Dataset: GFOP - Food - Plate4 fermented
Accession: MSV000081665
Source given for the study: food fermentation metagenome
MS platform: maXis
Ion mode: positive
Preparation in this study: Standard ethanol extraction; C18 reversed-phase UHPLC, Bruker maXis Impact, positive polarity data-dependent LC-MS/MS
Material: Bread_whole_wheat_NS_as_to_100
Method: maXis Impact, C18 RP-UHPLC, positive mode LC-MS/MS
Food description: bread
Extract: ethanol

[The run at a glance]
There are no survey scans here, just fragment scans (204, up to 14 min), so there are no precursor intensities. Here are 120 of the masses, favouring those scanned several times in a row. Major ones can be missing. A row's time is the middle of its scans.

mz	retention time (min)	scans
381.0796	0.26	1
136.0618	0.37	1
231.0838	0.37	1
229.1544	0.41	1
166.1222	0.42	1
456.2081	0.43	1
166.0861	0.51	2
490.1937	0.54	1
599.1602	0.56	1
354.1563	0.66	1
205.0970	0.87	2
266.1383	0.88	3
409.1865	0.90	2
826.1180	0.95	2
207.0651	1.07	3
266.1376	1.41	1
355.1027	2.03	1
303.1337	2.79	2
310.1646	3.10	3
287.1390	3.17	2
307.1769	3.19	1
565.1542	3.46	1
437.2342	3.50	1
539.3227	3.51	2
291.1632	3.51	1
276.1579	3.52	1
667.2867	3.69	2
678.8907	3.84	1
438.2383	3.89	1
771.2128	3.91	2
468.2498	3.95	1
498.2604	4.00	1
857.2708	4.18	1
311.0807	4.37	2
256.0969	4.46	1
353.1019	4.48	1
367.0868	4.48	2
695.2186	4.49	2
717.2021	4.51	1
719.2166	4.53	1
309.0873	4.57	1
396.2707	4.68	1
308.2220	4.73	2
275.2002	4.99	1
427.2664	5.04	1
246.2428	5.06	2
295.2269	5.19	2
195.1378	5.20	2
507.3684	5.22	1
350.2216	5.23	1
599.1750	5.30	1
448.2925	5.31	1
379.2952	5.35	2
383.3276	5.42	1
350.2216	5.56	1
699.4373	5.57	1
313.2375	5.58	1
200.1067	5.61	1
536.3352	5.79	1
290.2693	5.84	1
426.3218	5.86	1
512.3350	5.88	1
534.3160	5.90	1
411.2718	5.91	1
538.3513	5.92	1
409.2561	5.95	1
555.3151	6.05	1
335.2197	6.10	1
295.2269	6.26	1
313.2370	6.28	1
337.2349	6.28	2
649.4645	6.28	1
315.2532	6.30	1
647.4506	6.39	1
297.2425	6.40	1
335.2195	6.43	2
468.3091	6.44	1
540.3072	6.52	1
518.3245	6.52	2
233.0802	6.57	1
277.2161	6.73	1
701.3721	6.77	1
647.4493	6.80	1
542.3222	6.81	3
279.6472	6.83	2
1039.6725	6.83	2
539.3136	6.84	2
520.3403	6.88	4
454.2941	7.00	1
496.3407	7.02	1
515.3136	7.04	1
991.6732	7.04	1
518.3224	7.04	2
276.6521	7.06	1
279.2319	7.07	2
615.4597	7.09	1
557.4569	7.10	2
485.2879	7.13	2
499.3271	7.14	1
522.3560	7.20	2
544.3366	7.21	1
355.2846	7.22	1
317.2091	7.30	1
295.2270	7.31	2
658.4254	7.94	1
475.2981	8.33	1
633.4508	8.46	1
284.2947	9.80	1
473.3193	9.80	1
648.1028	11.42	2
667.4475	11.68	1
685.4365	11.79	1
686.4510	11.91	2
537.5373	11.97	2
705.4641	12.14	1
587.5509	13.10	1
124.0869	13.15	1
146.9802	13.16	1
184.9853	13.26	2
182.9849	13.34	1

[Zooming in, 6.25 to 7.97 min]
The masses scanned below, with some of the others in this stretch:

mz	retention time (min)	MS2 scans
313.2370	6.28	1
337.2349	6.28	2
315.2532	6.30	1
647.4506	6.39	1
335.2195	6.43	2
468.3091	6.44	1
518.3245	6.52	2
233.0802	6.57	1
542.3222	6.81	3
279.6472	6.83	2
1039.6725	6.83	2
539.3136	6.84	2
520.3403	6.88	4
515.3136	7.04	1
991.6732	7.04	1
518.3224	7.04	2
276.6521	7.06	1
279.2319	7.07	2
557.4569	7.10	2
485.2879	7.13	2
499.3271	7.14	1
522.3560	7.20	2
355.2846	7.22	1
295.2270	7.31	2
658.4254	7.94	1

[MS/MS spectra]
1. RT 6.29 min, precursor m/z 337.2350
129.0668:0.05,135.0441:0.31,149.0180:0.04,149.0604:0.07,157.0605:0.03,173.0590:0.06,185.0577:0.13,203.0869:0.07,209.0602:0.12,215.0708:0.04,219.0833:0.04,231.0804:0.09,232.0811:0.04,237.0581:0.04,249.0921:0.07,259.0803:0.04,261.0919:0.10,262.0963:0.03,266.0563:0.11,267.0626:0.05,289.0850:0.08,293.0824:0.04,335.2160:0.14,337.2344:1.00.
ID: Best ion formula, uncertain: C18H34NaO4+. This scan alone may not settle the call.

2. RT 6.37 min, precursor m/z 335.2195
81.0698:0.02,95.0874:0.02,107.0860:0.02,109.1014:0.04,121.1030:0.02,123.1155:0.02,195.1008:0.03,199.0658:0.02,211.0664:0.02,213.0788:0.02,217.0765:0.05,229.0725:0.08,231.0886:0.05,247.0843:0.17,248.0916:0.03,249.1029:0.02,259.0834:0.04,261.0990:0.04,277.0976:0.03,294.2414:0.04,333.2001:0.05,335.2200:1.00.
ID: Best ion formula, uncertain: C18H32NaO4+. This spectrum alone may not be enough to confirm it.

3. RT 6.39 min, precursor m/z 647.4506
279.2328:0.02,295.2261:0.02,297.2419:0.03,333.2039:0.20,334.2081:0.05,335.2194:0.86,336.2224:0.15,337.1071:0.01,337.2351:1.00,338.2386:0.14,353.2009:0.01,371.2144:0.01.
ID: Best ion formula, uncertain: C36H64NaO8+. (p = 0.80)

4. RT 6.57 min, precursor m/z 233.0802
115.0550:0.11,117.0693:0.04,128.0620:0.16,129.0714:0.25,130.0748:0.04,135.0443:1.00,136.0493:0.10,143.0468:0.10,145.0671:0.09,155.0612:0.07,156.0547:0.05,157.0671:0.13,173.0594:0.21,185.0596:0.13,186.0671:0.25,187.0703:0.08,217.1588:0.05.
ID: Likely formula C13H12O4 ([M+H]+, ion C13H13O4+). (p = 0.75). Likely class: Benzodioxoles.
Candidates, with the chance of each:
Samin, OC1OCC2C(c3ccc4c(c3)OCO4)OCC12 as [M+H-H2O]+: 0.08
O=C1CC(C=Cc2ccc3c(c2)OCO3)CO1 as [M+H]+ (in silico): 0.04
5-(1,3-benzodioxol-5-yl)-3-methylpenta-2,4-dienoic acid, CC(C=Cc1ccc2c(c1)OCO2)=CC(=O)O as [M+H]+: 0.04
not listed: 0.84
Peak formulas, by exact mass:
115.0550: C9H7+
117.0693: C9H9+
128.0620: C10H8+•
135.0443: C8H7O2+
173.0594: C11H9O2+
185.0596: C12H9O2+
186.0671: C12H10O2+•

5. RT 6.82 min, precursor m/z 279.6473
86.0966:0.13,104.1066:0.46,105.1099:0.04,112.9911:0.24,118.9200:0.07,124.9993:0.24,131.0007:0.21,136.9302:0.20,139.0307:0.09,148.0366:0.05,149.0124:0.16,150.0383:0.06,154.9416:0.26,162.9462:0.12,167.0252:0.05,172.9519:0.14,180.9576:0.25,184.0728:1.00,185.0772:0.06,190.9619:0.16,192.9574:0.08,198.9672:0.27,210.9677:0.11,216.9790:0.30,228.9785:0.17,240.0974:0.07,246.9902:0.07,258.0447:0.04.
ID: No annotation.

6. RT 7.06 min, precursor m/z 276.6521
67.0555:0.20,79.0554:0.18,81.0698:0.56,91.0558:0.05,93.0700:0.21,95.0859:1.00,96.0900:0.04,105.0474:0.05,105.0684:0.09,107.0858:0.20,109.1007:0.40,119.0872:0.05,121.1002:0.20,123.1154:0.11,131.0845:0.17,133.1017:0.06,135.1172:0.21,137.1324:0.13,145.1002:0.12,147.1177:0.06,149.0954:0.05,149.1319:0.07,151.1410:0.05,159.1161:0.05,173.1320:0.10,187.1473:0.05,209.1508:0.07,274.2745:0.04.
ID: Not annotated.

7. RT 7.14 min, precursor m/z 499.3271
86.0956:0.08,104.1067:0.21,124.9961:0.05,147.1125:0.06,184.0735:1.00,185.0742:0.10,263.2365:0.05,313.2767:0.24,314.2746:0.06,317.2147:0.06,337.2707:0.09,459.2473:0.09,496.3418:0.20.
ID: Small ions: 147.1125 C6H15N2O2+, 104.1067 C5H14NO+, 86.0956 C5H12N+. Possible markers: 104.1067 (choline).

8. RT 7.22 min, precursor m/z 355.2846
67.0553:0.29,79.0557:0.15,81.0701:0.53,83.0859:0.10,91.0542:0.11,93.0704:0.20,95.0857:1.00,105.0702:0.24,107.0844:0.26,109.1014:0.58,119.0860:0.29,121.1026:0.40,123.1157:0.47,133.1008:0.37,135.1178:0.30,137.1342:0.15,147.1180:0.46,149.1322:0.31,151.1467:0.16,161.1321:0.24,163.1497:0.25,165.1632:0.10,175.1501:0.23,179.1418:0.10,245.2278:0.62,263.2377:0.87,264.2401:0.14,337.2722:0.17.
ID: Likely formula C21H38O4 ([M+H]+, ion C21H39O4+). (p = 0.95).
Peak formulas, by exact mass:
81.0701: C6H9+
83.0859: C6H11+
91.0542: C7H7+
93.0704: C7H9+
95.0857: C7H11+
105.0702: C8H9+
107.0844: C8H11+
109.1014: C8H13+
119.0860: C9H11+
123.1157: C9H15+
133.1008: C10H13+
149.1322: C11H17+
161.1321: C12H17+
165.1632: C12H21+
179.1418: C12H19O+
263.2377: C18H31O+
337.2722: C21H37O3+

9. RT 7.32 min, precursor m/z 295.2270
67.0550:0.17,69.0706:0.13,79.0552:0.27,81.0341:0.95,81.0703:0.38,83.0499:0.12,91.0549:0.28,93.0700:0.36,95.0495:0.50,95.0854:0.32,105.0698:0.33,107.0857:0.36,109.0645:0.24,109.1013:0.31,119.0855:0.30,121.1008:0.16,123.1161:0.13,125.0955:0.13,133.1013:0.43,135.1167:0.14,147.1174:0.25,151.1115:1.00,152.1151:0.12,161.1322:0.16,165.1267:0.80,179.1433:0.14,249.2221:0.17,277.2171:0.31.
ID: Likely the lipid FA 18:3;O (C18H30O3, [M+H]+). (p = 0.70).
Peak formulas, by exact mass:
67.0550: C5H7+
69.0706: C5H9+
81.0341: C5H5O+
81.0703: C6H9+
83.0499: C5H7O+
91.0549: C7H7+
93.0700: C7H9+
95.0495: C6H7O+
95.0854: C7H11+
105.0698: C8H9+
107.0857: C8H11+
109.0645: C7H9O+
109.1013: C8H13+
119.0855: C9H11+
121.1008: C9H13+
123.1161: C9H15+
125.0955: C8H13O+
133.1013: C10H13+
135.1167: C10H15+
147.1174: C11H15+
151.1115: C10H15O+
161.1322: C12H17+
165.1267: C11H17O+
179.1433: C12H19O+
249.2221: C17H29O+
277.2171: C18H29O2+

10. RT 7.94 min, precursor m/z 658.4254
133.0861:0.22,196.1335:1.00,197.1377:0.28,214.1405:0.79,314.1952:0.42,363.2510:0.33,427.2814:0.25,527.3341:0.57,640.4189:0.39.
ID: Best ion formula, uncertain: C33H60N3O10+. (p = 0.71).
Candidates for C33H59N3O10 [M+H]+, with the chance of each:
CC(C)C(O)C(=O)N(C)C(C(=O)OC(C(=O)N(C)C(C(=O)OC(C(=O)N(C)C(C(=O)O)C(C)C)C(C)C)C(C)C)C(C)C)C(C)C (in silico): 0.20
not listed: 0.80
Peak formulas, by exact mass:
133.0861: C6H13O3+
196.1335: C11H18NO2+
314.1952: C16H28NO5+
427.2814: C22H39N2O6+
640.4189: C33H58N3O9+

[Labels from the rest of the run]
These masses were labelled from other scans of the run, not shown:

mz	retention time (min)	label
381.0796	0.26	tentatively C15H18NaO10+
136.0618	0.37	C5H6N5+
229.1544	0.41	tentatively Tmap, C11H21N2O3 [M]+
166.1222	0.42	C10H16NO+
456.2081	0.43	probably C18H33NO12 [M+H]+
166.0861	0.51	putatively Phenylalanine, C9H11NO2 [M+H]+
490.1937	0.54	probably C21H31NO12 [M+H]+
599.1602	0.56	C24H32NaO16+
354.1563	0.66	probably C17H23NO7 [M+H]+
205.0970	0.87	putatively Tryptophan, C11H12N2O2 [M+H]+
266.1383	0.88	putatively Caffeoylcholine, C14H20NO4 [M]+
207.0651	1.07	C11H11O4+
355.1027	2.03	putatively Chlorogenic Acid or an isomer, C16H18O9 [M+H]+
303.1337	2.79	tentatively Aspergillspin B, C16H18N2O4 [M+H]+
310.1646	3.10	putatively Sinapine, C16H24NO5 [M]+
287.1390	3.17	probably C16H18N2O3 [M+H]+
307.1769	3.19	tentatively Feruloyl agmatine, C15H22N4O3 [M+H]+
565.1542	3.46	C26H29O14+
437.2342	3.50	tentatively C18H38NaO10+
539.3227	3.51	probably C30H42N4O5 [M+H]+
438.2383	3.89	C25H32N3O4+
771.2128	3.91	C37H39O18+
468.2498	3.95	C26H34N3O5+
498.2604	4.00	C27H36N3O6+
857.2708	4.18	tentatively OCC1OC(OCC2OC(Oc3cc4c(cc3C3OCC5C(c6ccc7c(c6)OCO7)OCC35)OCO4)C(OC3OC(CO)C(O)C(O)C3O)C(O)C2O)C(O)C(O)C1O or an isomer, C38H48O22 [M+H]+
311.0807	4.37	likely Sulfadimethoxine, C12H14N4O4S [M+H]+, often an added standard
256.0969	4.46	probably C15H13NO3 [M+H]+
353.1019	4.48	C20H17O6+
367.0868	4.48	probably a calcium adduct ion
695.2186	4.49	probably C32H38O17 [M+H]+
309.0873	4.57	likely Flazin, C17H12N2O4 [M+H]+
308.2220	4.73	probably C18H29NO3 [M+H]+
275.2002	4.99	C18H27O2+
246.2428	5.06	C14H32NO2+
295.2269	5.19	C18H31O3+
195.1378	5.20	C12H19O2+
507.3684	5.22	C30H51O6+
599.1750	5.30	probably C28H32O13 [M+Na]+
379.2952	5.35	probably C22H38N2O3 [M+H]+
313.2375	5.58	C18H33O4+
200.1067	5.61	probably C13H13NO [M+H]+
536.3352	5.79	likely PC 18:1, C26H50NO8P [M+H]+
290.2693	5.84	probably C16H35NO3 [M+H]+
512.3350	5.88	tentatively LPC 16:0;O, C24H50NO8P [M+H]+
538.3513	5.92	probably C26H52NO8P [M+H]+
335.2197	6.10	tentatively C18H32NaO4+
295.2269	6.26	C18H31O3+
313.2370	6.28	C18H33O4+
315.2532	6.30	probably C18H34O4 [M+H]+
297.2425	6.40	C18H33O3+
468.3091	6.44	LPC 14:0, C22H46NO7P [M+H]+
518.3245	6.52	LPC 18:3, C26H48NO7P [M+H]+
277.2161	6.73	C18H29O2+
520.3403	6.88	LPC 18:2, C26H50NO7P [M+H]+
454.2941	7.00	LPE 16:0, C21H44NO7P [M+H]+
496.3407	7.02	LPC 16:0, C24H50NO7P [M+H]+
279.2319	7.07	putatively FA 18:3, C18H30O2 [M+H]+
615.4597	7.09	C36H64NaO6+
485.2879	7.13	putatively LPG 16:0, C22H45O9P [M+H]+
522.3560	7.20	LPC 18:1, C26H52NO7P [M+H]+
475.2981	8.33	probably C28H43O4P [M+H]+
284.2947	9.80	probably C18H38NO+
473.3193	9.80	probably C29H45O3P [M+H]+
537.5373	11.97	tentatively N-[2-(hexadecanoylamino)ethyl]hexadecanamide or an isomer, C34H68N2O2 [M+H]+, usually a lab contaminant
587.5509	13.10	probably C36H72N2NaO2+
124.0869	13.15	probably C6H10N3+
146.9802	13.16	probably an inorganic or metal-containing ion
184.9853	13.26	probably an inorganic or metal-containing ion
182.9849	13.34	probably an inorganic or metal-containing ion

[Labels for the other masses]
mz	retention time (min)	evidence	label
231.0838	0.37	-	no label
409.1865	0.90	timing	probably [2M+H]+ of the molecule that gives 205.0970 (putatively Tryptophan)
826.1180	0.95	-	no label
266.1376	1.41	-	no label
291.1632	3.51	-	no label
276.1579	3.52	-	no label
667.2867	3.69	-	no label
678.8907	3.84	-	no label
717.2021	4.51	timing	probably [M+Na]+ of the molecule that gives 695.2186 (C32H38O17)
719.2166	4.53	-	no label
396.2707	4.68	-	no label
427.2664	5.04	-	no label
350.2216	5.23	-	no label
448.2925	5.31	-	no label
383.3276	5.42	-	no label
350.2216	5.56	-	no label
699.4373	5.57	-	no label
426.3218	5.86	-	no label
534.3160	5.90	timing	probably [M+Na]+ of the molecule that gives 512.3350 (tentatively LPC 16:0;O)
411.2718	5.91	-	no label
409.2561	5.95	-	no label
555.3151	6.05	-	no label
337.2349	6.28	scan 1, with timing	probably [M+Na]+ of the molecule that gives 315.2532 (C18H34O4)
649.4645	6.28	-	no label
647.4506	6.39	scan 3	tentatively C36H64NaO8+
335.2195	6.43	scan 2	tentatively C18H32NaO4+
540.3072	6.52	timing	probably [M+Na]+ of the molecule that gives 518.3245 (LPC 18:3)
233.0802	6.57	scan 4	probably C13H12O4 [M+H]+
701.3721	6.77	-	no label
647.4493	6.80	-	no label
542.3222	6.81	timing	probably [M+Na]+ of the molecule that gives 520.3403 (LPC 18:2)
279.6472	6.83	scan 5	no label
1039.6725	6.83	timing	probably [2M+H]+ of the molecule that gives 520.3403 (LPC 18:2)
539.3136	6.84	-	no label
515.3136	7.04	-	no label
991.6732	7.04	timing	probably [2M+H]+ of the molecule that gives 496.3407 (LPC 16:0)
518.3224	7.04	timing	probably [M+Na]+ of the molecule that gives 496.3407 (LPC 16:0)
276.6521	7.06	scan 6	no label
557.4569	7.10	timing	probably [2M+H]+ of the molecule that gives 279.2319 (putatively FA 18:3)
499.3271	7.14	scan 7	no label
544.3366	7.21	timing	probably [M+Na]+ of the molecule that gives 522.3560 (LPC 18:1)
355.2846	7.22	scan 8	probably C21H38O4 [M+H]+
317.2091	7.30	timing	probably [M+Na]+ of the molecule that gives 295.2270 (likely FA 18:3;O)
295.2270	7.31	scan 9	likely FA 18:3;O, C18H30O3 [M+H]+
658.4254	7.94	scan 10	tentatively C33H60N3O10+
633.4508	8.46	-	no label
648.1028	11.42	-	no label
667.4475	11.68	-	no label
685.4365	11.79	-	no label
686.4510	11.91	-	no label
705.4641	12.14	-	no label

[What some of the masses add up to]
- At 0.87 min, 2 masses probably come from one molecule, putatively Tryptophan (C11H12N2O2): 205.0970 [M+H]+ and 409.1865 [2M+H]+.
- At 4.49 min, 2 masses probably come from one molecule, C32H38O17: 695.2186 [M+H]+ and 717.2021 [M+Na]+.
- At 5.88 min, 2 masses probably come from one molecule, tentatively LPC 16:0;O (C24H50NO8P): 512.3350 [M+H]+ and 534.3160 [M+Na]+.
- At 6.30 min, 2 masses probably come from one molecule, C18H34O4: 315.2532 [M+H]+ and 337.2349 [M+Na]+.
- At 6.52 min, 2 masses probably come from one molecule, LPC 18:3 (C26H48NO7P): 518.3245 [M+H]+ and 540.3072 [M+Na]+.
- At 6.88 min, 3 masses probably come from one molecule, LPC 18:2 (C26H50NO7P): 520.3403 [M+H]+, 542.3222 [M+Na]+ and 1039.6725 [2M+H]+.
- At 7.02 min, 3 masses probably come from one molecule, LPC 16:0 (C24H50NO7P): 496.3407 [M+H]+, 518.3224 [M+Na]+ and 991.6732 [2M+H]+.
- At 7.07 min, 2 masses probably come from one molecule, putatively FA 18:3 (C18H30O2): 279.2319 [M+H]+ and 557.4569 [2M+H]+.
- At 7.20 min, 2 masses probably come from one molecule, LPC 18:1 (C26H52NO7P): 522.3560 [M+H]+ and 544.3366 [M+Na]+.
- At 7.31 min, 2 masses probably come from one molecule, likely FA 18:3;O (C18H30O3): 295.2270 [M+H]+ and 317.2091 [M+Na]+.